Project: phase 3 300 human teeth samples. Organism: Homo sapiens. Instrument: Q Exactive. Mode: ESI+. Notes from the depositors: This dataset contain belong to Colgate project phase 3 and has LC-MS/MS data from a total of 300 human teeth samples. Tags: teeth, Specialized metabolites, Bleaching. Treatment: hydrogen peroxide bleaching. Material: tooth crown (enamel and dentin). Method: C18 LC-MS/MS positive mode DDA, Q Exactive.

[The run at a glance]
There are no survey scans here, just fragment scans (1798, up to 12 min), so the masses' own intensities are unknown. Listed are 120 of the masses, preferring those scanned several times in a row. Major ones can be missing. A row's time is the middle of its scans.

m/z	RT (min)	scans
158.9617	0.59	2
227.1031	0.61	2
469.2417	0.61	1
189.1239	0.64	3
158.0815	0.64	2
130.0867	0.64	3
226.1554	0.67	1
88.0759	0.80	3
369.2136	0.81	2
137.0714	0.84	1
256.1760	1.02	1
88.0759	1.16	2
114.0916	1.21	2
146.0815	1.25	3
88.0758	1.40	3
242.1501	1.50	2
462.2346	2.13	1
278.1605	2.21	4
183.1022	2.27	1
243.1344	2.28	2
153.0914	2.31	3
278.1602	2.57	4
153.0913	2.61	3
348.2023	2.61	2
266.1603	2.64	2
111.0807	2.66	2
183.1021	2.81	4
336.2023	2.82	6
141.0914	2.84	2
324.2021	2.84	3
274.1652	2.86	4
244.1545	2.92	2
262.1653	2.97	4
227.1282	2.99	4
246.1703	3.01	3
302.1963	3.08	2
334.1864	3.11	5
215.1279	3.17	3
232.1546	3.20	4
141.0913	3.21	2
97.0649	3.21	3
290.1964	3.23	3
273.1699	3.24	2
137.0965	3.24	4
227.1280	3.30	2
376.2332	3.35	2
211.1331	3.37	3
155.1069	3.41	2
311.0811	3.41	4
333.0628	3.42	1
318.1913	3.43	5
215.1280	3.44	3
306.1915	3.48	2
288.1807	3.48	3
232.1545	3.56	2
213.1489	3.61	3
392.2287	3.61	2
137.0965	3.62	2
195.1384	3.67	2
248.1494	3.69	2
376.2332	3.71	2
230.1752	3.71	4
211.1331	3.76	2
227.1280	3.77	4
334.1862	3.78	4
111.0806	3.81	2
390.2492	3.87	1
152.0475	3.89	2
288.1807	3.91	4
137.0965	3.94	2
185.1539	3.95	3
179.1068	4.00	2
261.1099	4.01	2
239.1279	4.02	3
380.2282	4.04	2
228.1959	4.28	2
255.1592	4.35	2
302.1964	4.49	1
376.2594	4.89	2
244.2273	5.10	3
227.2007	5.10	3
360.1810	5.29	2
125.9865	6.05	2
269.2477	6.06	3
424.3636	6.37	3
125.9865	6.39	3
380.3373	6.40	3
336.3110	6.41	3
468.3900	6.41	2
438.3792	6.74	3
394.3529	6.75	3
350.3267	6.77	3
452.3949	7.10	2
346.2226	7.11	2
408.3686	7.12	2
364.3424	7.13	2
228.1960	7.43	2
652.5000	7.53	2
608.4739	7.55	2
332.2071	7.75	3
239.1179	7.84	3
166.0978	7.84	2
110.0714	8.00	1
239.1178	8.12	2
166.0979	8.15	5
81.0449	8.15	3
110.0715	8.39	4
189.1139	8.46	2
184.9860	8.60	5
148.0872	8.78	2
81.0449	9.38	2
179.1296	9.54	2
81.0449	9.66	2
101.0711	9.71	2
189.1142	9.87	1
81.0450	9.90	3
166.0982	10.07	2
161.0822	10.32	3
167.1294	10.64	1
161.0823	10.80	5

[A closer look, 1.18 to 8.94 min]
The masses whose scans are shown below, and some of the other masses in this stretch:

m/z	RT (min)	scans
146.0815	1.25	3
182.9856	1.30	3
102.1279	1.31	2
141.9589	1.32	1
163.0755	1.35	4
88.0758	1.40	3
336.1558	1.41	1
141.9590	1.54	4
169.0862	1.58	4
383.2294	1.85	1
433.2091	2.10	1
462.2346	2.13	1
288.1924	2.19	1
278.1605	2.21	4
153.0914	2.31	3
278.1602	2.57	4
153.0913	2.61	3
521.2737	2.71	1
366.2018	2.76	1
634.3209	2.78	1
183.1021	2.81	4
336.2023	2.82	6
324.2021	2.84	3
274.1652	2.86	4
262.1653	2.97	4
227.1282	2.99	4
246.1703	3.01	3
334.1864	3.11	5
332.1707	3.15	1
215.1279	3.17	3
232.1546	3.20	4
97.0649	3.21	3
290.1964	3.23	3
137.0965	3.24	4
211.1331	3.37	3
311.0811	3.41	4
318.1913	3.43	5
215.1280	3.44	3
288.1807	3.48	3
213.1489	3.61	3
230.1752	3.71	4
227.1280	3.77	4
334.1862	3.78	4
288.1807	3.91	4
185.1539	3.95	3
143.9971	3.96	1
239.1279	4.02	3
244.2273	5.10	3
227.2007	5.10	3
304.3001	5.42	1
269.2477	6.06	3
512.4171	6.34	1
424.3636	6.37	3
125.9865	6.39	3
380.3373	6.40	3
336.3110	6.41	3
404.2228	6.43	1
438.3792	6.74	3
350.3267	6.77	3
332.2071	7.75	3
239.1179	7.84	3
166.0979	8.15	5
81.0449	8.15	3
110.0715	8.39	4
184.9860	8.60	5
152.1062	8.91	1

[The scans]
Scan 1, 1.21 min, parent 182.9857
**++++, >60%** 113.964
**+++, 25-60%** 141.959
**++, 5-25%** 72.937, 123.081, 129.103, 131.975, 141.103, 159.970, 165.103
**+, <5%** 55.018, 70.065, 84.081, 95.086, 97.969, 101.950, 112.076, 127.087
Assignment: Reads as inorganic or metal-containing ion.

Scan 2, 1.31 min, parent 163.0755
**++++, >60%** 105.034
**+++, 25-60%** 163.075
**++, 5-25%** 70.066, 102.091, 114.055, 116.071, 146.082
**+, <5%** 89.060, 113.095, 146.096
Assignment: C10H11O2+; most likely C10H10O2 as [M+H]+. No structure assigned.
Possible structures for C10H10O2 [M+H]+ (probability):
  0.36 Benzoylacetone, CC(=O)CC(=O)c1ccccc1
  0.06 Allyl benzoate, C=CCOC(=O)c1ccccc1
  0.58 other
Peak assignments:
  105.034 C7H5O+
  163.075 C10H11O2+ precursor

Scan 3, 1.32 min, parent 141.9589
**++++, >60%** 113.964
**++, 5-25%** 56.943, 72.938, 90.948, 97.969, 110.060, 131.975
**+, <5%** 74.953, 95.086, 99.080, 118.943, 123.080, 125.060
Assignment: Reads as iron adduct ion (FeC3H4NO2+).

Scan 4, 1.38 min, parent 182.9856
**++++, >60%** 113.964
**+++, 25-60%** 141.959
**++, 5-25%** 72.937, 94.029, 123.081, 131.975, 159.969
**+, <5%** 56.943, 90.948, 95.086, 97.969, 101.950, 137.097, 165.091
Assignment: Reads as inorganic or metal-containing ion.

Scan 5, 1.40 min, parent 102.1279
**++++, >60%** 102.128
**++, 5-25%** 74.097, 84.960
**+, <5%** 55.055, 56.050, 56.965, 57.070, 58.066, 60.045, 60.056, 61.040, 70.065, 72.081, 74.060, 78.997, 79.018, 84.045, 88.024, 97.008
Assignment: Likely Triethylamine, CCN(CC)CC (C6H15N, [M+H]+).

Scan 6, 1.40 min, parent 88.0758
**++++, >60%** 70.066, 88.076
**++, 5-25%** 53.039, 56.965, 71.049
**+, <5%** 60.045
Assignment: C4H10NO+; most likely C4H9NO as [M+H]+. No structure assigned. A better scan would help confirm this.
Possible structures for C4H9NO [M+H]+ (probability):
  0.12 3-iminobutan-2-ol, CC(=N)C(C)O
  0.07 4-iminobutan-2-ol, CC(O)CC=N
  0.05 4-iminobutan-1-ol, N=CCCCO
  0.76 other
Peak assignments:
  53.039 C4H5+
  70.066 C4H8N+
  71.049 C4H7O+
  88.076 C4H10NO+ precursor

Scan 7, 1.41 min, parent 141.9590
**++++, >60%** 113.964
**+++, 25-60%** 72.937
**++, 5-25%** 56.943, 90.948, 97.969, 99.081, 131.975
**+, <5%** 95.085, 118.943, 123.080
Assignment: Reads as inorganic or metal-containing ion.

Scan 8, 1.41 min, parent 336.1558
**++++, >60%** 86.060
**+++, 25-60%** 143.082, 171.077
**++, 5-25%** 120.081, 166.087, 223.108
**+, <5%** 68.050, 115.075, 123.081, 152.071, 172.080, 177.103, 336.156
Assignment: C16H22N3O5+; most likely C16H21N3O5 as [M+H]+. No structure assigned. Likely class: Carboxylic acids and derivatives.
Possible structures for C16H21N3O5 [M+H]+ (probability):
  0.22 O=C(CNC(=O)C1CC(O)CN1)NC(Cc1ccccc1)C(=O)O (in silico)
  0.78 other
Peak assignments:
  68.050 C4H6N+
  86.060 C4H8NO+
  120.081 C8H10N+
  143.082 C6H11N2O2+
  166.087 C9H12NO2+
  171.077 C7H11N2O3+
  177.103 C10H13N2O+
  223.108 C11H15N2O3+
  336.156 C16H22N3O5+ precursor

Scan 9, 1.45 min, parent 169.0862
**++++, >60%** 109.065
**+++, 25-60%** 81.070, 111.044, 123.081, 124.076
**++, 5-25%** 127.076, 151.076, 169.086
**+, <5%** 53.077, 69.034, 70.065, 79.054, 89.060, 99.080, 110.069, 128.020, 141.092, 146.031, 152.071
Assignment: C9H13O3+; most likely C9H12O3 as [M+H]+. No structure assigned.
Peak assignments:
  81.070 C6H9+
  109.065 C7H9O+
  111.044 C6H7O2+
  123.081 C8H11O+
  127.076 C7H11O2+
  151.076 C9H11O2+
  169.086 C9H13O3+ precursor

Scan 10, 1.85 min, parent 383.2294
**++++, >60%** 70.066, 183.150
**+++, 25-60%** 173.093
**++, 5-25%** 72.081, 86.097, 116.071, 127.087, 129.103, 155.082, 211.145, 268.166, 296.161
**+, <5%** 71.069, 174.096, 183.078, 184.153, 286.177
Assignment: C18H31N4O5+; most likely C18H30N4O5 as [M+H]+. No structure assigned.
Possible structures for C18H30N4O5 [M+H]+ (probability):
  0.07 CCC(C)C(NC(=O)C1CCCN1)C(=O)NCC(=O)N1CCCC1C(=O)O (in silico)
  0.06 CC(C)CC(NC(=O)C1CCCN1)C(=O)NCC(=O)N1CCCC1C(=O)O (in silico)
  0.87 other
Peak assignments:
  70.066 C4H8N+
  72.081 C4H10N+
  86.097 C5H12N+
  116.071 C5H10NO2+
  127.087 C6H11N2O+
  129.103 C6H13N2O+
  155.082 C7H11N2O2+
  173.093 C7H13N2O3+
  183.150 C10H19N2O+
  211.145 C11H19N2O2+
  268.166 C13H22N3O3+
  296.161 C14H22N3O4+

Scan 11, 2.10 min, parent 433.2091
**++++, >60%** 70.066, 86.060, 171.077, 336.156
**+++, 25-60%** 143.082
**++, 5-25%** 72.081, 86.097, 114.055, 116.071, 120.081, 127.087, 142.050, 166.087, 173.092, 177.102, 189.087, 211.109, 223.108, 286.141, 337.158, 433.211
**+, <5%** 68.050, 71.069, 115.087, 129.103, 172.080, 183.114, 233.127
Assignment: C21H29N4O6+; most likely C21H28N4O6 as [M+H]+. No structure assigned.
Possible structures for C21H28N4O6 [M+H]+ (probability):
  0.21 O=C(CNC(=O)C1CC(O)CN1C(=O)C1CCCN1)NC(Cc1ccccc1)C(=O)O (in silico)
  0.79 other
Peak assignments:
  70.066 C4H8N+
  72.081 C4H10N+
  86.060 C4H8NO+
  86.097 C5H12N+
  114.055 C5H8NO2+
  116.071 C5H10NO2+
  120.081 C8H10N+
  127.087 C6H11N2O+
  142.050 C6H8NO3+
  143.082 C6H11N2O2+
  166.087 C9H12NO2+
  171.077 C7H11N2O3+
  173.092 C7H13N2O3+
  177.102 C10H13N2O+
  183.114 C9H15N2O2+
  189.087 C7H13N2O4+
  211.109 C10H15N2O3+
  223.108 C11H15N2O3+
  286.141 C12H20N3O5+
  336.156 C16H22N3O5+
  433.211 C21H29N4O6+ precursor

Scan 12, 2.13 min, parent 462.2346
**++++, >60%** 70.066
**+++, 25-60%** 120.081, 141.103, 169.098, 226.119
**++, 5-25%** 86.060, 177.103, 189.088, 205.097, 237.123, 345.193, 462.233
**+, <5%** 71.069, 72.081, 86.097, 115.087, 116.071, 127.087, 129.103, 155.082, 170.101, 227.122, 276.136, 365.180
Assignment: C22H32N5O6+; most likely C22H31N5O6 as [M+H]+. No structure assigned. Likely class: Polypeptides.
Possible structures for C22H31N5O6 [M+H]+ (probability):
  0.21 CC(NC(=O)C(Cc1ccccc1)NC(=O)CNC(=O)C(C)NC(=O)C1CCCN1)C(=O)O (in silico)
  0.79 other
Peak assignments:
  70.066 C4H8N+
  86.060 C4H8NO+
  86.097 C5H12N+
  120.081 C8H10N+
  141.103 C7H13N2O+
  169.098 C8H13N2O2+
  177.103 C10H13N2O+
  189.088 C7H13N2O4+
  205.097 C11H13N2O2+
  226.119 C10H16N3O3+
  237.123 C12H17N2O3+
  345.193 C18H25N4O3+
  462.233 C22H32N5O6+ precursor

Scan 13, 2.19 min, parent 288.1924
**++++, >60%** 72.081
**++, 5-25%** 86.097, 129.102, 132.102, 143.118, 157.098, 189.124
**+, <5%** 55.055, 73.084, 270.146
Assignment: C13H26N3O4+; most likely C13H25N3O4 as [M+H]+. No structure assigned. Likely class: Polypeptides.
Possible structures for C13H25N3O4 [M+H]+ (probability):
  0.36 Val-Gly-Ile, CCC(C)C(NC(=O)CNC(=O)C(N)C(C)C)C(=O)O
  0.09 Val-Gly-Leu, CC(C)CC(NC(=O)CNC(=O)C(N)C(C)C)C(=O)O
  0.55 other
Peak assignments:
  55.055 C4H7+
  72.081 C4H10N+
  86.097 C5H12N+
  129.102 C6H13N2O+
  132.102 C6H14NO2+
  143.118 C7H15N2O+
  157.098 C7H13N2O2+
  189.124 C8H17N2O3+

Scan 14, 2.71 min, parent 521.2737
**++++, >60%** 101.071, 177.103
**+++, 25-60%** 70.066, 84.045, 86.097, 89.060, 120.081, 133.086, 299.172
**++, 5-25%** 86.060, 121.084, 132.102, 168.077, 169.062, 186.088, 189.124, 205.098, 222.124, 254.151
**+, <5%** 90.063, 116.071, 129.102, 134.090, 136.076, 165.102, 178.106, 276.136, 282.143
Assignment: [M+H]+ of C24H36N6O7; a weak lead is CC(C)CC(NC(=O)C(Cc1ccccc1)NC(=O)CNC(=O)C(CCC(N)=O)NC(=O)CN)C(=O)O or something close to it.
Peak assignments:
  70.066 C4H8N+
  84.045 C4H6NO+
  86.060 C4H8NO+
  86.097 C5H12N+
  101.071 C4H9N2O+
  116.071 C5H10NO2+
  120.081 C8H10N+
  132.102 C6H14NO2+
  168.077 C7H10N3O2+
  169.062 C7H9N2O3+
  177.103 C10H13N2O+
  186.088 C7H12N3O3+
  189.124 C8H17N2O3+
  205.098 C11H13N2O2+
  222.124 C11H16N3O2+
  254.151 C12H20N3O3+
  276.136 C14H18N3O3+
  299.172 C13H23N4O4+

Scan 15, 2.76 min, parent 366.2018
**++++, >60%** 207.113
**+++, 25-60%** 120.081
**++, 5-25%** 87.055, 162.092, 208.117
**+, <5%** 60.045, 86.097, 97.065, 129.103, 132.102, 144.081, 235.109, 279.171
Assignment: C18H28N3O5+; most likely C18H27N3O5 as [M+H]+. No structure assigned. Likely class: Polypeptides.
Possible structures for C18H27N3O5 [M+H]+ (probability):
  0.20 Ser-Phe-Leu, CC(C)CC(NC(=O)C(Cc1ccccc1)NC(=O)C(N)CO)C(=O)O
  0.14 Ser-Phe-Ile, CCC(C)C(NC(=O)C(Cc1ccccc1)NC(=O)C(N)CO)C(=O)O
  0.66 other
Peak assignments:
  86.097 C5H12N+
  87.055 C3H7N2O+
  120.081 C8H10N+
  162.092 C10H12NO+
  207.113 C11H15N2O2+

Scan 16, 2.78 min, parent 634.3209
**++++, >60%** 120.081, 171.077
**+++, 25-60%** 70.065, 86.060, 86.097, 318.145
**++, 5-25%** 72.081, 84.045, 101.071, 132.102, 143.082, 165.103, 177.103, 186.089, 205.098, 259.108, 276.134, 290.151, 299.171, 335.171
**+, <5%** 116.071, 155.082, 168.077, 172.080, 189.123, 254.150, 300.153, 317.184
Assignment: C29H44N7O9+; most likely C29H43N7O9 as [M+H]+. No structure assigned. Likely class: Polypeptides.
Peak assignments:
  70.065 C4H8N+
  72.081 C4H10N+
  84.045 C4H6NO+
  86.060 C4H8NO+
  86.097 C5H12N+
  101.071 C4H9N2O+
  116.071 C5H10NO2+
  120.081 C8H10N+
  132.102 C6H14NO2+
  143.082 C6H11N2O2+
  155.082 C7H11N2O2+
  165.103 C9H13N2O+
  171.077 C7H11N2O3+
  177.103 C10H13N2O+
  189.123 C8H17N2O3+
  205.098 C11H13N2O2+
  254.150 C12H20N3O3+
  259.108 C14H15N2O3+
  276.134 C14H18N3O3+
  290.151 C15H20N3O3+
  318.145 C16H20N3O4+

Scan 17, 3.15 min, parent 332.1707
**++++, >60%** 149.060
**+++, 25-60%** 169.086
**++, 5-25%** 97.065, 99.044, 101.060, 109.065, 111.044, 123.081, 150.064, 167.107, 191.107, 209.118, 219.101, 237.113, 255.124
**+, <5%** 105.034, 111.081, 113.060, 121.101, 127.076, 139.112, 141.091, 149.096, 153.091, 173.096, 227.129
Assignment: C15H26NO7+; most likely C15H22O7 as [M+NH4]+. No structure assigned.
Peak assignments:
  97.065 C6H9O+
  99.044 C5H7O2+
  101.060 C5H9O2+
  109.065 C7H9O+
  111.044 C6H7O2+
  123.081 C8H11O+
  149.060 C9H9O2+
  167.107 C10H15O2+
  169.086 C9H13O3+
  191.107 C12H15O2+
  209.118 C12H17O3+
  219.101 C13H15O3+
  237.113 C13H17O4+
  255.124 C13H19O5+

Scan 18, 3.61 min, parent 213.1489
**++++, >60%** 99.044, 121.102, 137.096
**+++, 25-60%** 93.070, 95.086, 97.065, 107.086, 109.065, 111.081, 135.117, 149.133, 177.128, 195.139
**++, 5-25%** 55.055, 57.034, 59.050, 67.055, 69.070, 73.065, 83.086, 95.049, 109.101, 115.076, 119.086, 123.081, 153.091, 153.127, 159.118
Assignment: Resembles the [M+H-H2O]+ spectrum of 12-Hydroxy lauric acid (O=C(O)CCCCCCCCCCCO, m/z 199.1693); the precursor differs by +O -H2. That gives C12H21O3+. The formula is firmer than the structure.
Peak assignments:
  55.055 C4H7+
  57.034 C3H5O+
  59.050 C3H7O+
  67.055 C5H7+
  69.070 C5H9+
  73.065 C4H9O+
  83.086 C6H11+
  93.070 C7H9+
  95.049 C6H7O+
  95.086 C7H11+
  97.065 C6H9O+
  99.044 C5H7O2+
  107.086 C8H11+
  109.065 C7H9O+
  109.101 C8H13+
  111.081 C7H11O+
  115.076 C6H11O2+
  121.102 C9H13+
  123.081 C8H11O+
  135.117 C10H15+
  137.096 C9H13O+
  153.091 C9H13O2+
  153.127 C10H17O+
  177.128 C12H17O+
  195.139 C12H19O2+

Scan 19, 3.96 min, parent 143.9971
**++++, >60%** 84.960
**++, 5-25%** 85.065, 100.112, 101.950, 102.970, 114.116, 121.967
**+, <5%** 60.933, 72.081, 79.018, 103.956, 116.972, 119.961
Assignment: No confident formula. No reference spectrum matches.

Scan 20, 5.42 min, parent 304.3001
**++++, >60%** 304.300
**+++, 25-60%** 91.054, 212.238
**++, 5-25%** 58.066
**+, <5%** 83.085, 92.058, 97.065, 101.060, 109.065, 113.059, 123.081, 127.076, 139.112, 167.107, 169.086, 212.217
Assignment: [M]+ of C21H38N: Benzododecinium, CCCCCCCCCCCC[N+](C)(C)Cc1ccccc1, or an isomer much like it. Likely class: Benzene and substituted derivatives.
Peak assignments:
  58.066 C3H8N+
  91.054 C7H7+
  212.238 C14H30N+
  304.300 C21H38N+ precursor

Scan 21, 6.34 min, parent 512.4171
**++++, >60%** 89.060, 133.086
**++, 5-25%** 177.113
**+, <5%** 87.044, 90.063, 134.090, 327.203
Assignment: C26H58NO8+; most likely C26H54O8 as [M+NH4]+. No structure assigned. Likely class: Organooxygen compounds.
Peak assignments:
  89.060 C4H9O2+
  133.086 C6H13O3+
  177.113 C8H17O4+

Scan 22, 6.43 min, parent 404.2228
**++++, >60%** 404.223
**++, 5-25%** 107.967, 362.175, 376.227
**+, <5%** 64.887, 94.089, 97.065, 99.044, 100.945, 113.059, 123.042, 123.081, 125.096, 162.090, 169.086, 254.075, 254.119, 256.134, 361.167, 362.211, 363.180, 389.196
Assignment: Composition C26H30NO3+; not identified further.
Peak assignments:
  97.065 C6H9O+
  99.044 C5H7O2+
  113.059 C6H9O2+
  123.081 C8H11O+
  125.096 C8H13O+
  169.086 C9H13O3+
  254.119 C16H16NO2+
  256.134 C16H18NO2+
  361.167 C23H23NO3+•
  362.175 C23H24NO3+
  376.227 C25H30NO2+
  404.223 C26H30NO3+ precursor

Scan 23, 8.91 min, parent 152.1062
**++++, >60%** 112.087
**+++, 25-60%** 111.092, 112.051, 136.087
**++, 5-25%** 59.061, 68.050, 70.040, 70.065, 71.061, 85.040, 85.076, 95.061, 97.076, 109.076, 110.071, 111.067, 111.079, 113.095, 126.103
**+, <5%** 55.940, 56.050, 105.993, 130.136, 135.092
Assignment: By mass alone: 136.087 C7H10N3+, 112.087 C5H10N3+, 111.092 C6H11N2+, 111.067 C4H7N4+, 110.071 C5H8N3+, 109.076 C6H9N2+, 97.076 C5H9N2+, 95.061 C5H7N2+, 85.076 C4H9N2+, 70.065 C4H8N+, 68.050 C4H6N+. No confident formula. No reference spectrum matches.

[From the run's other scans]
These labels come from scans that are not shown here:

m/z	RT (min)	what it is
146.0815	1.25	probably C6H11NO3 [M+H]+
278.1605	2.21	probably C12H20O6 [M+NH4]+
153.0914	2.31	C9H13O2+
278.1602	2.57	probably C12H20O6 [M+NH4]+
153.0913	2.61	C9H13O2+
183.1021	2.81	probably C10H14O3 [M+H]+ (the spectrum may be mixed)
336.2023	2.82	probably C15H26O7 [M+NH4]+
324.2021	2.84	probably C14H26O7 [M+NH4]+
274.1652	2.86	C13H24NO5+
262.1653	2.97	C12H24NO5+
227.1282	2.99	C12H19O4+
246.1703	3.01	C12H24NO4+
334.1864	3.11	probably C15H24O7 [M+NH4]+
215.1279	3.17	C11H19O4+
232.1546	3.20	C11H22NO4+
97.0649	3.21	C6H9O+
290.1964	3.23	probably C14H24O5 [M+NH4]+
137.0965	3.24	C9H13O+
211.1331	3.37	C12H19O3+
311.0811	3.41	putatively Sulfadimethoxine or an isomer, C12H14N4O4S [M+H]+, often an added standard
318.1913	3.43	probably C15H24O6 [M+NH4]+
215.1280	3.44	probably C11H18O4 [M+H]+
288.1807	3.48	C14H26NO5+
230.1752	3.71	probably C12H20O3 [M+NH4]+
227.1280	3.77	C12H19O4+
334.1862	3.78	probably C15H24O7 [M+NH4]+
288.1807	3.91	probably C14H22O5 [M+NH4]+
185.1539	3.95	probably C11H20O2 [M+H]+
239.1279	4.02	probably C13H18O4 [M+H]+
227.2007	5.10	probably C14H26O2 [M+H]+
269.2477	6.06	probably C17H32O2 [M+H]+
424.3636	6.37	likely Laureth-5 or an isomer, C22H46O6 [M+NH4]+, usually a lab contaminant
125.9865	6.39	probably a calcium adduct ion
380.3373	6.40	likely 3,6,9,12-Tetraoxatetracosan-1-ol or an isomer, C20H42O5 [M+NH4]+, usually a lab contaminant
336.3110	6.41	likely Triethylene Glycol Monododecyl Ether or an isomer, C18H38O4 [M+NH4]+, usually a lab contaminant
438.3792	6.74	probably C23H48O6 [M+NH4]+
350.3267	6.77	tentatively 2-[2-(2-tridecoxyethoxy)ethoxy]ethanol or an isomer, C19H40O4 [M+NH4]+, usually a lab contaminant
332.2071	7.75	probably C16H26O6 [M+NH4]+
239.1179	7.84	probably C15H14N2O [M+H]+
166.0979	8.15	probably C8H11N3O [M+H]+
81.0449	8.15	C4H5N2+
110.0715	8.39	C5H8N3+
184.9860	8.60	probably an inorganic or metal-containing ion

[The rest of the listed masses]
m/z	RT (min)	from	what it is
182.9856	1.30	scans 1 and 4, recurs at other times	probably an inorganic or metal-containing ion (perhaps background, or a peak's tail)
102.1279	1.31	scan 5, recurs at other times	likely Triethylamine, C6H15N [M+H]+, usually a lab contaminant (perhaps background, or a peak's tail)
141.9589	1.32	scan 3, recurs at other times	probably an iron adduct ion (perhaps background, or a peak's tail)
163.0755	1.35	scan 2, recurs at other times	probably C10H10O2 [M+H]+ (perhaps background, or a peak's tail)
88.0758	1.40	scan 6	probably C4H9NO [M+H]+
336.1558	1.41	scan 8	probably C16H21N3O5 [M+H]+
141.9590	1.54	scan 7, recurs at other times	probably an inorganic or metal-containing ion (perhaps background, or a peak's tail)
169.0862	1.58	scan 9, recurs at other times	probably C9H12O3 [M+H]+ (perhaps background, or a peak's tail)
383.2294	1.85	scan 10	probably C18H30N4O5 [M+H]+
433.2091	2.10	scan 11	probably C21H28N4O6 [M+H]+
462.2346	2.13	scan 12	probably C22H31N5O6 [M+H]+
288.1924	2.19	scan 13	probably C13H25N3O4 [M+H]+
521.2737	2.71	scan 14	tentatively CC(C)CC(NC(=O)C(Cc1ccccc1)NC(=O)CNC(=O)C(CCC(N)=O)NC(=O)CN)C(=O)O or an isomer, C24H36N6O7 [M+H]+
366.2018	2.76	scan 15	probably C18H27N3O5 [M+H]+
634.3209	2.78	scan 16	probably C29H43N7O9 [M+H]+
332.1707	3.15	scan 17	probably C15H22O7 [M+NH4]+
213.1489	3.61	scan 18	C12H21O3+
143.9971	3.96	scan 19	unknown
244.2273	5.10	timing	probably [M+NH4]+ of the molecule that gives 227.2007 (C14H26O2)
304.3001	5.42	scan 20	Benzododecinium or an isomer, C21H38N [M]+, usually a lab contaminant
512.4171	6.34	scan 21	probably C26H54O8 [M+NH4]+, in a PEG-type series, so probably a contaminant
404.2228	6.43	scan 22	C26H30NO3+
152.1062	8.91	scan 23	unknown

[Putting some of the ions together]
- At 5.10 min, 2 masses probably come from one molecule, C14H26O2: 227.2007 [M+H]+ and 244.2273 [M+NH4]+.